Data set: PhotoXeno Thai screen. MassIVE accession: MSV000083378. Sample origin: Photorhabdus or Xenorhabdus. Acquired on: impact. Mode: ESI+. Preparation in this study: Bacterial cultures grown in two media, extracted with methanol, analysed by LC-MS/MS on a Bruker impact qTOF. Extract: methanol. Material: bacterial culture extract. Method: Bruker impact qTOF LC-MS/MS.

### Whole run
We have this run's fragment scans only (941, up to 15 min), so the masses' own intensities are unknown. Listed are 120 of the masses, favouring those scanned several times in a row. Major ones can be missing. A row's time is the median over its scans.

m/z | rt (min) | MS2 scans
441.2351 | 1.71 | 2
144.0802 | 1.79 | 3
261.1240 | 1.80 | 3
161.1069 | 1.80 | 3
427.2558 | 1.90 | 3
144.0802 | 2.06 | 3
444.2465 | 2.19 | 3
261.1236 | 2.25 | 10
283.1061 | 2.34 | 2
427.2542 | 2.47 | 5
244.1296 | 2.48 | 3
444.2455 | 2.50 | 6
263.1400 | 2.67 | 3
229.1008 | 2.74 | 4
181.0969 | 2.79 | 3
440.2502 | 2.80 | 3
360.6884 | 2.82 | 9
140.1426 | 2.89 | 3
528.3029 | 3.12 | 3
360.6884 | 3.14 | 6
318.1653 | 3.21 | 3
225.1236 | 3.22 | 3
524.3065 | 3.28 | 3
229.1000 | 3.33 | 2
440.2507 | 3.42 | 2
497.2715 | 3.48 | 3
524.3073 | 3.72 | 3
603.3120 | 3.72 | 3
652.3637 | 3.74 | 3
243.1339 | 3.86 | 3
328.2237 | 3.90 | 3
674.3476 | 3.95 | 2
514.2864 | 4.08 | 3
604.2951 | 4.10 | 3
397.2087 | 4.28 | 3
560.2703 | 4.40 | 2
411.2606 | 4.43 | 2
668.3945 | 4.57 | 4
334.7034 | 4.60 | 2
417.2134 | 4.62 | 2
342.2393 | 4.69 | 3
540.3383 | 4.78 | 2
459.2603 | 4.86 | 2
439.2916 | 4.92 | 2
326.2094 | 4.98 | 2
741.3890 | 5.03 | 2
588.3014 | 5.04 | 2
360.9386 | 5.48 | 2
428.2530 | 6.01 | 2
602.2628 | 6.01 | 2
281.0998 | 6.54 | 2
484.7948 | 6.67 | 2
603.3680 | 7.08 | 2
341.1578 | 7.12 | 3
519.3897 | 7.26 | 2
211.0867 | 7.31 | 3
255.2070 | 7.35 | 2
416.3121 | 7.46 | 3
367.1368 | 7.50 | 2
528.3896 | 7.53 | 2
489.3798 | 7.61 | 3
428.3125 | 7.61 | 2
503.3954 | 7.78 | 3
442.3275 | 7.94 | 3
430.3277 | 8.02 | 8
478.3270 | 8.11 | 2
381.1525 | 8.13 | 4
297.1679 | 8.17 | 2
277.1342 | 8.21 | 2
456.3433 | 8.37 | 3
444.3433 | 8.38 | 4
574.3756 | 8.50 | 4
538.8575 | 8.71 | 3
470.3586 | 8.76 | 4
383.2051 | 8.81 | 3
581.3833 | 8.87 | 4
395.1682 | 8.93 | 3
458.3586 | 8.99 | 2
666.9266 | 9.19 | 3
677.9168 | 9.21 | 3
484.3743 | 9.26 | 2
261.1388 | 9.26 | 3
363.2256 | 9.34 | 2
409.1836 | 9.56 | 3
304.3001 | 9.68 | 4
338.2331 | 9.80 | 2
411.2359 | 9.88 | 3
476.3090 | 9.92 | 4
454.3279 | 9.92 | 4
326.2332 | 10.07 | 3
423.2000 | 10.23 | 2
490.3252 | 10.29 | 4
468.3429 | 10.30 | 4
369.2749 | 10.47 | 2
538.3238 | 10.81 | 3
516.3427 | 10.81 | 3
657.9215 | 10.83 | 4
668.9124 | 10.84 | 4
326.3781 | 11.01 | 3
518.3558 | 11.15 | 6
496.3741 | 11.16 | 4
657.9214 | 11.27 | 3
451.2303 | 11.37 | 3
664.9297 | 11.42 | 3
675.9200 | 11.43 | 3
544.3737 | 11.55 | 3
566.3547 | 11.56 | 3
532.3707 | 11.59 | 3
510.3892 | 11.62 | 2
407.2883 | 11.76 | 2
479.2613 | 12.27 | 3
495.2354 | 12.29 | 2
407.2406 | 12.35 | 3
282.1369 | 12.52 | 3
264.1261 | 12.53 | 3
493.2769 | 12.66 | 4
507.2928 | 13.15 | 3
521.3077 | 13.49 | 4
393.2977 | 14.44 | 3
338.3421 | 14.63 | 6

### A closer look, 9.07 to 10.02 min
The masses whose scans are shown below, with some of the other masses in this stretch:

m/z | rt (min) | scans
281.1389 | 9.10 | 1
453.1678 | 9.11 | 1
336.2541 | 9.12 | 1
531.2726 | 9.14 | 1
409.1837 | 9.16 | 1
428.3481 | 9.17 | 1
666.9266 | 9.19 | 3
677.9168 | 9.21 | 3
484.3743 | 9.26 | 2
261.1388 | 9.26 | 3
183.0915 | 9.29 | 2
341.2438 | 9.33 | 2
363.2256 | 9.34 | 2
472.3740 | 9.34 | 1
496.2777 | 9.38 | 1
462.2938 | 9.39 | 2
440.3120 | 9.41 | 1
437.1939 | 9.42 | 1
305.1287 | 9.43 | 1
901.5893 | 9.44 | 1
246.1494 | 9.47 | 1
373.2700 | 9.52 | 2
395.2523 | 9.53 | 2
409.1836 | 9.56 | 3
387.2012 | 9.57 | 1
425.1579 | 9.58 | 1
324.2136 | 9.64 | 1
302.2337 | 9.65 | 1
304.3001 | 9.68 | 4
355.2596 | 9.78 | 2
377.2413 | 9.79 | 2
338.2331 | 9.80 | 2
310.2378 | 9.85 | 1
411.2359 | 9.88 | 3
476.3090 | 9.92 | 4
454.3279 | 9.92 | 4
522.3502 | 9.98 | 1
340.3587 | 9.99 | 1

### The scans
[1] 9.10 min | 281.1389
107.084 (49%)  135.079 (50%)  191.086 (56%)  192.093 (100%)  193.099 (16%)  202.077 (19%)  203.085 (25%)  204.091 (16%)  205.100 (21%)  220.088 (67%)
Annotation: Neutral losses: C6H10O4 to 135.079. Tentative formulas, best first: C16H17N4O+ 0.31. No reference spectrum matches.

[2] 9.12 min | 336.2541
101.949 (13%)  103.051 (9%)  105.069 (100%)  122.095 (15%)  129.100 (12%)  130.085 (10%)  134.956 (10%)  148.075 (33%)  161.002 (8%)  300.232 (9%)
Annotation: Best ion formula, uncertain: C20H34NO3+. A better scan would help confirm this.
Peaks:
- 105.069 = C8H9+
- 122.095 = C8H12N+
- 130.085 = C6H12NO2+
- 148.075 = C9H10NO+
- 300.232 = C20H30NO+ (2 H2O lost)

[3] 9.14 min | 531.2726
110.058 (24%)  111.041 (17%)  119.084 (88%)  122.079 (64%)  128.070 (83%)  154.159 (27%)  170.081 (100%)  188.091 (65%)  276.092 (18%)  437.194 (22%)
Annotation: Fragments with one fitting formula: 154.159 C10H20N+, 122.079 C4H12NO3+. No formula scored well. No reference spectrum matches.

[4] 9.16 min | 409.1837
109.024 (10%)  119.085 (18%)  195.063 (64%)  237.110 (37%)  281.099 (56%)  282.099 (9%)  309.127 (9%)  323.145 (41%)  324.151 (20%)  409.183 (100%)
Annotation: Fragments with one fitting formula: 119.085 C9H11+. Tentative formulas, best first: C22H25N4O4+ 0.20. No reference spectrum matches.

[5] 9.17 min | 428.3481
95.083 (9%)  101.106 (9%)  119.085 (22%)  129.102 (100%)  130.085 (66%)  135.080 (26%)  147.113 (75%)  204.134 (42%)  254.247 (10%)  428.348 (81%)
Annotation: Fragments with one fitting formula: 101.106 C5H13N2+. No formula scored well. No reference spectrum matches.

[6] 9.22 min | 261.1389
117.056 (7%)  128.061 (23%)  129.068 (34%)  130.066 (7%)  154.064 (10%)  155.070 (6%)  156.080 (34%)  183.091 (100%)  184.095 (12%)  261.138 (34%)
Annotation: [M+H]+ of C18H16N2; a weak lead is 2,5-dibenzylpyrazine, c1ccc(Cc2cnc(Cc3ccccc3)cn2)cc1 or something close to it.
Peaks:
- 129.068 = C10H9+
- 154.064 = C11H8N+
- 156.080 = C11H10N+
- 183.091 = C12H11N2+ (C6H6 lost)
- 261.138 = C18H17N2+ (precursor)
Possible structures for C18H16N2 [M+H]+ (probability):
- 2,5-dibenzylpyrazine, c1ccc(Cc2cnc(Cc3ccccc3)cn2)cc1, p=0.37
- 4,6-dibenzylpyrimidine, c1ccc(Cc2cc(Cc3ccccc3)ncn2)cc1, p=0.04
- other, p=0.59

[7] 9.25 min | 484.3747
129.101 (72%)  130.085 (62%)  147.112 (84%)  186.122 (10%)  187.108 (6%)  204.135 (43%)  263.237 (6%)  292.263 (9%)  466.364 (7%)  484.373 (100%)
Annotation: Ion C26H50N3O5+, likely [M+H]+ of C26H49N3O5; structure open.
Peaks:
- 130.085 = C6H12NO2+
- 147.112 = C6H15N2O2+
- 186.122 = C8H16N3O2+
- 187.108 = C8H15N2O3+
- 263.237 = C18H31O+
- 292.263 = C19H34NO+
- 466.364 = C26H48N3O4+ (H2O lost)
- 484.373 = C26H50N3O5+ (precursor)

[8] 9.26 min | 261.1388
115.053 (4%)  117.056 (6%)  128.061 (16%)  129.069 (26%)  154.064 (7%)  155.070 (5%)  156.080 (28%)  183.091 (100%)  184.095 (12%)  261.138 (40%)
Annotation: [M+H]+ of C18H16N2; a weak lead is 2,5-dibenzylpyrazine, c1ccc(Cc2cnc(Cc3ccccc3)cn2)cc1 or something close to it.
Peaks:
- 115.053 = C9H7+
- 129.069 = C10H9+
- 154.064 = C11H8N+
- 156.080 = C11H10N+
- 183.091 = C12H11N2+ (C6H6 lost)
- 261.138 = C18H17N2+ (precursor)
Possible structures for C18H16N2 [M+H]+ (probability):
- 2,5-dibenzylpyrazine, c1ccc(Cc2cnc(Cc3ccccc3)cn2)cc1, p=0.37
- 4,6-dibenzylpyrimidine, c1ccc(Cc2cc(Cc3ccccc3)ncn2)cc1, p=0.04
- other, p=0.59

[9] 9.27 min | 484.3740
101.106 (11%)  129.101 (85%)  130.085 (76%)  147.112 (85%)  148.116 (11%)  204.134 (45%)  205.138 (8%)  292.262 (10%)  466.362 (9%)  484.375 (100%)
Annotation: Ion C26H50N3O5+, likely [M+H]+ of C26H49N3O5; structure open.
Peaks:
- 101.106 = C5H13N2+
- 130.085 = C6H12NO2+
- 147.112 = C6H15N2O2+
- 292.262 = C19H34NO+
- 466.362 = C26H48N3O4+ (H2O lost)
- 484.375 = C26H50N3O5+ (precursor)

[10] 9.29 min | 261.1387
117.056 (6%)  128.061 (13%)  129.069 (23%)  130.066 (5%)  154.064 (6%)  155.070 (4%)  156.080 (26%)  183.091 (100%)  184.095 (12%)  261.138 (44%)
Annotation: [M+H]+ of C18H16N2; a weak lead is 2,5-dibenzylpyrazine, c1ccc(Cc2cnc(Cc3ccccc3)cn2)cc1 or something close to it.
Peaks:
- 129.069 = C10H9+
- 130.066 = C9H8N+
- 154.064 = C11H8N+
- 156.080 = C11H10N+
- 183.091 = C12H11N2+ (C6H6 lost)
- 261.138 = C18H17N2+ (precursor)
Possible structures for C18H16N2 [M+H]+ (probability):
- 2,5-dibenzylpyrazine, c1ccc(Cc2cnc(Cc3ccccc3)cn2)cc1, p=0.37
- 4,6-dibenzylpyrimidine, c1ccc(Cc2cc(Cc3ccccc3)ncn2)cc1, p=0.04
- other, p=0.59

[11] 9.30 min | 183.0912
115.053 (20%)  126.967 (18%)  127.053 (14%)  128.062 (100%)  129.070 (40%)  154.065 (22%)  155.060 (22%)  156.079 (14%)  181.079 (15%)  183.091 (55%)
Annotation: Best ion formula, uncertain: C12H11N2+.
Peaks:
- 115.053 = C9H7+ (C3H4N2 lost)
- 127.053 = C10H7+ (C2H4N2 lost)
- 129.070 = C10H9+ (C2H2N2 lost)
- 154.065 = C11H8N+ (CH3N lost)
- 155.060 = C10H7N2+ (C2H4 lost)
- 156.079 = C11H10N+ (HCN lost)
- 183.091 = C12H11N2+ (precursor)

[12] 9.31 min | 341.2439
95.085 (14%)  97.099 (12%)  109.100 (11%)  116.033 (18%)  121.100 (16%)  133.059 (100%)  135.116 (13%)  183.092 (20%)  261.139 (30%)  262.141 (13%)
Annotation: A weak lead: FA 14:1 amide of asparagine, C18H32N2O4, [M+H]+.
Peaks:
- 95.085 = C7H11+
- 97.099 = C7H13+
- 109.100 = C8H13+
- 116.033 = C4H6NO3+
- 121.100 = C9H13+
- 133.059 = C4H9N2O3+
- 135.116 = C10H15+

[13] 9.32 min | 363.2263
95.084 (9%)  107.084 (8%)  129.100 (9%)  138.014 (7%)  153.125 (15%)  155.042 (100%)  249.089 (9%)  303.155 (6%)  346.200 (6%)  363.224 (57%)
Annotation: Elutes with scan 12, and the two masses fit one molecule, C18H32N2O4, as [M+H]+ there and [M+Na]+ here. A weak lead: FA 14:1 amide of asparagine, C18H32N2O4, [M+Na]+. Another ion of the same compound would help confirm this.
Peaks:
- 107.084 = C8H11+
- 138.014 = C4H5NNaO3+
- 155.042 = C4H8N2NaO3+
- 303.155 = C16H24NaO4+ (C2H8N2 lost)
- 346.200 = C18H29NNaO4+ (NH3 lost)

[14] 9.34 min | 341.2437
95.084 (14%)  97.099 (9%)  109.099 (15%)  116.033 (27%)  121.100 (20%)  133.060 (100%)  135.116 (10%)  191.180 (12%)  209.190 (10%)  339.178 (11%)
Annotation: A weak lead: FA 14:1 amide of asparagine, C18H32N2O4, [M+H]+.
Peaks:
- 95.084 = C7H11+
- 97.099 = C7H13+
- 109.099 = C8H13+
- 116.033 = C4H6NO3+
- 121.100 = C9H13+
- 133.060 = C4H9N2O3+
- 135.116 = C10H15+
- 191.180 = C14H23+
- 209.190 = C14H25O+

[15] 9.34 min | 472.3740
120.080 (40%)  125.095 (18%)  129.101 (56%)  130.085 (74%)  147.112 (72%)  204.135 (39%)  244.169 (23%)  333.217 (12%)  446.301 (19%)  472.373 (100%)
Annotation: Tentative formulas, best first: C25H50N3O5+ 0.23. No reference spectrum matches.

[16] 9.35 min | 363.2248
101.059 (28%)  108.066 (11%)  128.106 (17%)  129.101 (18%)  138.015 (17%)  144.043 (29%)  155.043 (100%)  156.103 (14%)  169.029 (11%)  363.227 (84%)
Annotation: Appears at about the same time as scan 12, and together they fit one molecule, C18H32N2O4, as [M+H]+ there and [M+Na]+ here. A weak lead: FA 14:1 amide of asparagine, C18H32N2O4, [M+Na]+. Another ion of the same compound would help confirm this.
Peaks:
- 101.059 = C5H9O2+
- 108.066 = C3H10NO3+
- 128.106 = C7H14NO+
- 138.015 = C4H5NNaO3+
- 144.043 = C9H6NO+
- 363.227 = C18H32N2NaO4+ (precursor)

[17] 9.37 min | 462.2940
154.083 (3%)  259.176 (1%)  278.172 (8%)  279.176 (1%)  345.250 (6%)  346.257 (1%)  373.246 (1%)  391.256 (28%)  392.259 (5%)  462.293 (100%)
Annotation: Ion C23H41N3NaO5+, likely [M+Na]+ of C23H41N3O5; structure open. Class: Peptidomimetics. Another ion of the same compound would help confirm this.
Peaks:
- 346.257 = C18H36NO5+
- 462.293 = C23H41N3NaO5+ (precursor)

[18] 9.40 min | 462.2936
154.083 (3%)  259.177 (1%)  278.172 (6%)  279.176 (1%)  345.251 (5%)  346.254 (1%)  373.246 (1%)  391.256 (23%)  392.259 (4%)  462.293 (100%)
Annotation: Ion C23H41N3NaO5+, likely [M+Na]+ of C23H41N3O5; structure open. Class: Peptidomimetics. Another ion of the same compound would help confirm this.

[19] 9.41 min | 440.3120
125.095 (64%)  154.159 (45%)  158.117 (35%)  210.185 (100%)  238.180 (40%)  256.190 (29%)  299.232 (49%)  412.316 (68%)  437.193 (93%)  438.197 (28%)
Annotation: Appears at about the same time as scan 17, and the two masses fit one molecule, C23H41N3O5, as [M+Na]+ there and [M+H]+ here. That would make the ion C23H42N3O5+.
Peaks:
- 125.095 = C8H13O+
- 154.159 = C10H20N+
- 158.117 = C8H16NO2+
- 210.185 = C13H24NO+
- 238.180 = C14H24NO2+
- 256.190 = C14H26NO3+
- 412.316 = C22H42N3O4+ (CO lost)

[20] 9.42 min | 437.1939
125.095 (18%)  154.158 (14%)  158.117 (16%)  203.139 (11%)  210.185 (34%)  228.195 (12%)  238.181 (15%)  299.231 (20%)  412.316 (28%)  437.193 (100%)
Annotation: Best ion formula, uncertain: C24H30NaO6+. A better scan would help confirm this. Much of the strong signal is not assigned to this ion.

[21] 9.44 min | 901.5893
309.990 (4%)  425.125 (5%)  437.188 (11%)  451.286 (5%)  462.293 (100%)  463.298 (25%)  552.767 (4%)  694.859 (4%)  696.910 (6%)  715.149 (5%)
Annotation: Ion C46H82N6NaO10+, likely [2M+Na]+ of C23H41N3O5; structure open. Another ion of the same compound would help confirm this.

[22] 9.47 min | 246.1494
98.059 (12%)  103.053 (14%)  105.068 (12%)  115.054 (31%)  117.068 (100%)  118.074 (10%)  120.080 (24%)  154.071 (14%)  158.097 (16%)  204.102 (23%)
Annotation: Best ion formula, uncertain: C15H20NO2+.
Peaks:
- 98.059 = C5H8NO+
- 103.053 = C8H7+
- 105.068 = C8H9+
- 115.054 = C9H7+
- 117.068 = C9H9+
- 158.097 = C11H12N+ (C4H8O2 lost)
- 204.102 = C12H14NO2+ (C3H6 lost)

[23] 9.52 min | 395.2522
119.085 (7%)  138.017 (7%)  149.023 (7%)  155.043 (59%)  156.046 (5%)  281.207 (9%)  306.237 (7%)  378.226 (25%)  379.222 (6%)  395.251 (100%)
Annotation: Best ion formula, uncertain: C19H36N2NaO5+.
Peaks:
- 119.085 = C9H11+
- 138.017 = C6H4NO3+
- 149.023 = C8H5O3+
- 378.226 = C19H33NNaO5+ (NH3 lost)
- 379.222 = C18H32N2NaO5+ (CH4 lost)
- 395.251 = C19H36N2NaO5+ (precursor)
Possible structures for C19H36N2O5 [M+Na]+ (probability):
- CCCCCCCCCCCCC(O)CC(=O)NC(CC(N)=O)C(=O)O (in silico), p=0.15
- other, p=0.85

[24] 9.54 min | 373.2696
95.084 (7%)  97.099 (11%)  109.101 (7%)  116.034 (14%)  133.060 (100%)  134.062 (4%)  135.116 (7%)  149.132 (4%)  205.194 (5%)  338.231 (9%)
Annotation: Ion C19H37N2O5+, likely [M+H]+ of C19H36N2O5; structure open.
Peaks:
- 95.084 = C7H11+
- 97.099 = C7H13+
- 109.101 = C8H13+
- 116.034 = C4H6NO3+
- 133.060 = C4H9N2O3+
- 135.116 = C10H15+
- 149.132 = C11H17+
- 205.194 = C15H25+
- 338.231 = C19H32NO4+ (H2O + NH3 lost)
Possible structures for C19H36N2O5 [M+H]+ (probability):
- CCCCCCCCCCCCC(O)CC(=O)NC(CC(N)=O)C(=O)O (in silico), p=0.10
- other, p=0.90

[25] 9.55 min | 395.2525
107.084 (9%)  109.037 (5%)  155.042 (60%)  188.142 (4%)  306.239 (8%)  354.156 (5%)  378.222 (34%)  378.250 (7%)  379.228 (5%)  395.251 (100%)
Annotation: Elutes with scan 24, and the two masses fit one molecule, C19H36N2O5, as [M+H]+ there and [M+Na]+ here. That would make the ion C19H36N2NaO5+.
Peaks:
- 109.037 = C3H6N2NaO+
- 188.142 = C13H18N+
- 378.222 = C19H33NNaO5+ (NH3 lost)
- 395.251 = C19H36N2NaO5+ (precursor)
Possible structures for C19H36N2O5 [M+Na]+ (probability):
- CCCCCCCCCCCCC(O)CC(=O)NC(CC(N)=O)C(=O)O (in silico), p=0.20
- other, p=0.80

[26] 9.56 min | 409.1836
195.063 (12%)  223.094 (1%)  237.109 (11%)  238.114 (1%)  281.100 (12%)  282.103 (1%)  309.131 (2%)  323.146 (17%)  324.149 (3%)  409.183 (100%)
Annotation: Ion C19H30NaO8+, likely [M+Na]+ of C19H30O8; structure open. A better scan would help confirm this.

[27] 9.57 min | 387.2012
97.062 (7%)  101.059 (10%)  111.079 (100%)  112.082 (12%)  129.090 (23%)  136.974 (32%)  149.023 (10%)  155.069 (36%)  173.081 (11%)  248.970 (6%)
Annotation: Elutes with scan 26, and together they fit one molecule, C19H30O8, as [M+Na]+ there and [M+H]+ here. So this ion is probably C19H31O8+.
Peaks:
- 101.059 = C5H9O2+
- 111.079 = C7H11O+
- 149.023 = C8H5O3+
- 155.069 = C8H11O3+
- 173.081 = C8H13O4+

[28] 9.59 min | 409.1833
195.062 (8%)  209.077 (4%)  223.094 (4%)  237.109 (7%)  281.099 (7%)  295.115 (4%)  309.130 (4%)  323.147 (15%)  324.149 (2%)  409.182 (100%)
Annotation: Ion C19H30NaO8+, likely [M+Na]+ of C19H30O8; structure open. A better scan would help confirm this.

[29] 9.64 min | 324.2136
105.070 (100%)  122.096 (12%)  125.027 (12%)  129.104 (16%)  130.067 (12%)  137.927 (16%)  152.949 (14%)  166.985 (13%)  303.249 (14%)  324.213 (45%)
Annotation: Best ion formula, uncertain: C16H31NNaO4+. Another ion of the same compound would help confirm this.

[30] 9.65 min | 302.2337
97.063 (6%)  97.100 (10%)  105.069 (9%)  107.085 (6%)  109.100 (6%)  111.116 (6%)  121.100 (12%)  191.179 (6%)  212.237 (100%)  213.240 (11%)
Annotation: Best ion formula, uncertain: C16H32NO4+.
Peaks:
- 97.063 = C6H9O+
- 97.100 = C7H13+
- 105.069 = C8H9+
- 107.085 = C8H11+
- 109.100 = C8H13+
- 111.116 = C8H15+
- 121.100 = C9H13+
- 191.179 = C14H23+
- 212.237 = C14H30N+ (C2H2O4 lost)

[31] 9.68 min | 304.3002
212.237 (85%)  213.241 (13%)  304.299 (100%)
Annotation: Best ion formula, uncertain: C21H38N+.
Peaks:
- 212.237 = C14H30N+ (C7H8 lost)
- 304.299 = C21H38N+ (precursor)

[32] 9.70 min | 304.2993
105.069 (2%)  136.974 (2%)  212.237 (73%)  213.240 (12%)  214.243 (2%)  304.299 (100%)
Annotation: [M]+ of C21H38N: Benzododecinium, CCCCCCCCCCCC[N+](C)(C)Cc1ccccc1, or an isomer much like it. Class: Benzene and substituted derivatives.
Peaks:
- 212.237 = C14H30N+ (C7H8 lost)
- 304.299 = C21H38N+ (precursor)

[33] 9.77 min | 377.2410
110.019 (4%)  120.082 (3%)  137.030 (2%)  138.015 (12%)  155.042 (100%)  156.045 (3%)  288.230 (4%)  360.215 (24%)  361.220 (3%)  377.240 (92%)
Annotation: Ion C19H34N2NaO4+, likely [M+Na]+ of C19H34N2O4; structure open.
Peaks:
- 138.015 = C4H5NNaO3+
- 360.215 = C19H31NNaO4+ (NH3 lost)
- 377.240 = C19H34N2NaO4+ (precursor)

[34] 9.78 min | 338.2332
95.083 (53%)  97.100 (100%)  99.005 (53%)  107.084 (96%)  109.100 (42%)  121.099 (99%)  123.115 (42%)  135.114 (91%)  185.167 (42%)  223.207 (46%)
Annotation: Best ion formula, uncertain: C19H32NO4+. Another ion of the same compound would help confirm this.
Peaks:
- 95.083 = C7H11+
- 97.100 = C7H13+
- 99.005 = C4H3O3+
- 107.084 = C8H11+
- 109.100 = C8H13+
- 121.099 = C9H13+
- 123.115 = C9H15+
- 135.114 = C10H15+

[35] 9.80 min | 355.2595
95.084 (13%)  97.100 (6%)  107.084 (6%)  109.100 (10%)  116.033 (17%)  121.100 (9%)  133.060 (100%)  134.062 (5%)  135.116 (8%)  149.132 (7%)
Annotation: Appears at about the same time as scan 33, and the two masses fit one molecule, C19H34N2O4, as [M+Na]+ there and [M+H]+ here. That would make the ion C19H35N2O4+.
Peaks:
- 95.084 = C7H11+
- 97.100 = C7H13+
- 107.084 = C8H11+
- 109.100 = C8H13+
- 116.033 = C4H6NO3+
- 121.100 = C9H13+
- 133.060 = C4H9N2O3+
- 135.116 = C10H15+
- 149.132 = C11H17+

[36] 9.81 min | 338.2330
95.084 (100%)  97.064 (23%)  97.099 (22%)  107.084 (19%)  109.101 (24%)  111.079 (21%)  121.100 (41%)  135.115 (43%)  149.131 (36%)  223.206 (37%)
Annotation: Fragments with one fitting formula: 97.099 C7H13+. Tentative formulas, best first: C19H32NO4+ 0.23. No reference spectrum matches.

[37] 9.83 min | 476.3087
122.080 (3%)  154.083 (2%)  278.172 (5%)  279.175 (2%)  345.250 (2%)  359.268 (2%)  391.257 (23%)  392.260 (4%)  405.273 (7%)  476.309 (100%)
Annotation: Fragments with one fitting formula: 122.080 C4H12NO3+. Tentative formulas, best first: C26H42N3O5+ 0.16. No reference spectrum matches.

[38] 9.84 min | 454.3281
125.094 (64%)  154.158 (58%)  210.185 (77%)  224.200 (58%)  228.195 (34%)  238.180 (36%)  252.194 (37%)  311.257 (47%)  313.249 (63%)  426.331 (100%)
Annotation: Ion C24H44N3O5+, likely [M+H]+ of C24H43N3O5; structure open. A better scan would help confirm this.
Peaks:
- 125.094 = C8H13O+
- 154.158 = C10H20N+
- 210.185 = C13H24NO+
- 224.200 = C14H26NO+
- 228.195 = C13H26NO2+
- 238.180 = C14H24NO2+
- 252.194 = C15H26NO2+
- 311.257 = C19H35O3+
- 426.331 = C23H44N3O4+ (CO lost)

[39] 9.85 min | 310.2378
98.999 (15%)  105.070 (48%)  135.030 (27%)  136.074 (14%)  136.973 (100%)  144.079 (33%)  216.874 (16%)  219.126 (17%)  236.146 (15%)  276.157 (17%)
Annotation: No formula scored well. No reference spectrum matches.

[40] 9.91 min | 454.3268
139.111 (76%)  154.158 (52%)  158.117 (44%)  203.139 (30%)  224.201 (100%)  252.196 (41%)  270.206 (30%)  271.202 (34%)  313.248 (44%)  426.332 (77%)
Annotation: Ion C24H44N3O5+, likely [M+H]+ of C24H43N3O5; structure open.
Peaks:
- 139.111 = C9H15O+
- 154.158 = C10H20N+
- 158.117 = C8H16NO2+
- 203.139 = C9H19N2O3+
- 224.201 = C14H26NO+
- 252.196 = C15H26NO2+
- 270.206 = C15H28NO3+
- 271.202 = C14H27N2O3+
- 426.332 = C23H44N3O4+ (CO lost)

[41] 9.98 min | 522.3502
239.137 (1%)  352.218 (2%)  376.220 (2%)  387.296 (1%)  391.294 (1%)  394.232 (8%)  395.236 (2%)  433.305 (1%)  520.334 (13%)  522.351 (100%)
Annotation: Ion C26H49N3NaO6+, likely [M+Na]+ of C26H49N3O6; structure open.

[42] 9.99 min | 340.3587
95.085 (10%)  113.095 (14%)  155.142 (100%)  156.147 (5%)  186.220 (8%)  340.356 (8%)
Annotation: Ion formula C22H46NO+; adduct and structure open.
Peaks:
- 95.085 = C7H11+
- 113.095 = C7H13O+
- 155.142 = C10H19O+
- 186.220 = C12H28N+
- 340.356 = C22H46NO+ (precursor)

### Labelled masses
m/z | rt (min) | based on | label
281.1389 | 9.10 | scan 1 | unknown
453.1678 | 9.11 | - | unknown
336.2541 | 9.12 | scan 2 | tentatively C20H34NO3+
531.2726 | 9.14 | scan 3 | unknown
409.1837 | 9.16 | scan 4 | unknown
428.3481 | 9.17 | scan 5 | unknown
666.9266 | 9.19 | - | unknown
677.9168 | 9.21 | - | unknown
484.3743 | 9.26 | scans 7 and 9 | probably C26H49N3O5 [M+H]+
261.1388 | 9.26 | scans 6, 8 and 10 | tentatively 2,5-dibenzylpyrazine or an isomer, C18H16N2 [M+H]+
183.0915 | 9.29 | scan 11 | tentatively C12H11N2+
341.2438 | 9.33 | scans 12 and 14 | tentatively FA 14:1 amide of asparagine, C18H32N2O4 [M+H]+
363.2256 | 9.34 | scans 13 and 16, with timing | probably [M+Na]+ of the molecule that gives 341.2438 (tentatively FA 14:1 amide of asparagine)
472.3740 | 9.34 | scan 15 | unknown
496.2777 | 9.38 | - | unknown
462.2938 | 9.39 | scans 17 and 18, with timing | probably [M+Na]+ of the molecule that gives 440.3120 (C23H41N3O5)
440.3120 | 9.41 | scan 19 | probably C23H41N3O5 [M+H]+
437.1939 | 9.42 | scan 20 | tentatively C24H30NaO6+ (the spectrum may be mixed)
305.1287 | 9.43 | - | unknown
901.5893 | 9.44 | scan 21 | probably C23H41N3O5 [2M+Na]+
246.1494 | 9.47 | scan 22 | tentatively C15H20NO2+
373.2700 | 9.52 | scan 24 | probably C19H36N2O5 [M+H]+
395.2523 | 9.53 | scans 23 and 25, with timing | probably [M+Na]+ of the molecule that gives 373.2700 (C19H36N2O5)
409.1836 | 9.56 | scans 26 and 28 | probably C19H30O8 [M+Na]+
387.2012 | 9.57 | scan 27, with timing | probably [M+H]+ of the molecule that gives 409.1836 (C19H30O8)
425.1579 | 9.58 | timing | probably [M+K]+ of the molecule that gives 409.1836 (C19H30O8)
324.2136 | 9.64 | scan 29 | tentatively C16H31NNaO4+
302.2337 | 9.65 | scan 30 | tentatively C16H32NO4+
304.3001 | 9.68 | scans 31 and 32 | Benzododecinium or an isomer, C21H38N [M]+, usually a lab contaminant
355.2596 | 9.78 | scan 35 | probably C19H34N2O4 [M+H]+
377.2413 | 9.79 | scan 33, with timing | probably [M+Na]+ of the molecule that gives 355.2596 (C19H34N2O4)
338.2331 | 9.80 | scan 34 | tentatively C19H32NO4+
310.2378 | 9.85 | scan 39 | unknown
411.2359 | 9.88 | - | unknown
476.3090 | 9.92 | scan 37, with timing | probably [M+Na]+ of the molecule that gives 454.3279 (C24H43N3O5)
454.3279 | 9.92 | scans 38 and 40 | probably C24H43N3O5 [M+H]+
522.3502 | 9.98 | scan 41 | probably C26H49N3O6 [M+Na]+
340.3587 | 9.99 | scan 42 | C22H46NO+

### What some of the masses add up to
- At 9.33 min, 2 masses probably come from one molecule, tentatively FA 14:1 amide of asparagine (C18H32N2O4): 341.2438 [M+H]+ and 363.2256 [M+Na]+.
- At 9.41 min, 2 masses probably come from one molecule, C23H41N3O5: 440.3120 [M+H]+ and 462.2938 [M+Na]+.
- At 9.52 min, 2 masses probably come from one molecule, C19H36N2O5: 373.2700 [M+H]+ and 395.2523 [M+Na]+.
- At 9.56 min, 3 masses probably come from one molecule, C19H30O8: 409.1836 [M+Na]+, 387.2012 [M+H]+ and 425.1579 [M+K]+.
- At 9.78 min, 2 masses probably come from one molecule, C19H34N2O4: 355.2596 [M+H]+ and 377.2413 [M+Na]+.
- At 9.92 min, 2 masses probably come from one molecule, C24H43N3O5: 454.3279 [M+H]+ and 476.3090 [M+Na]+.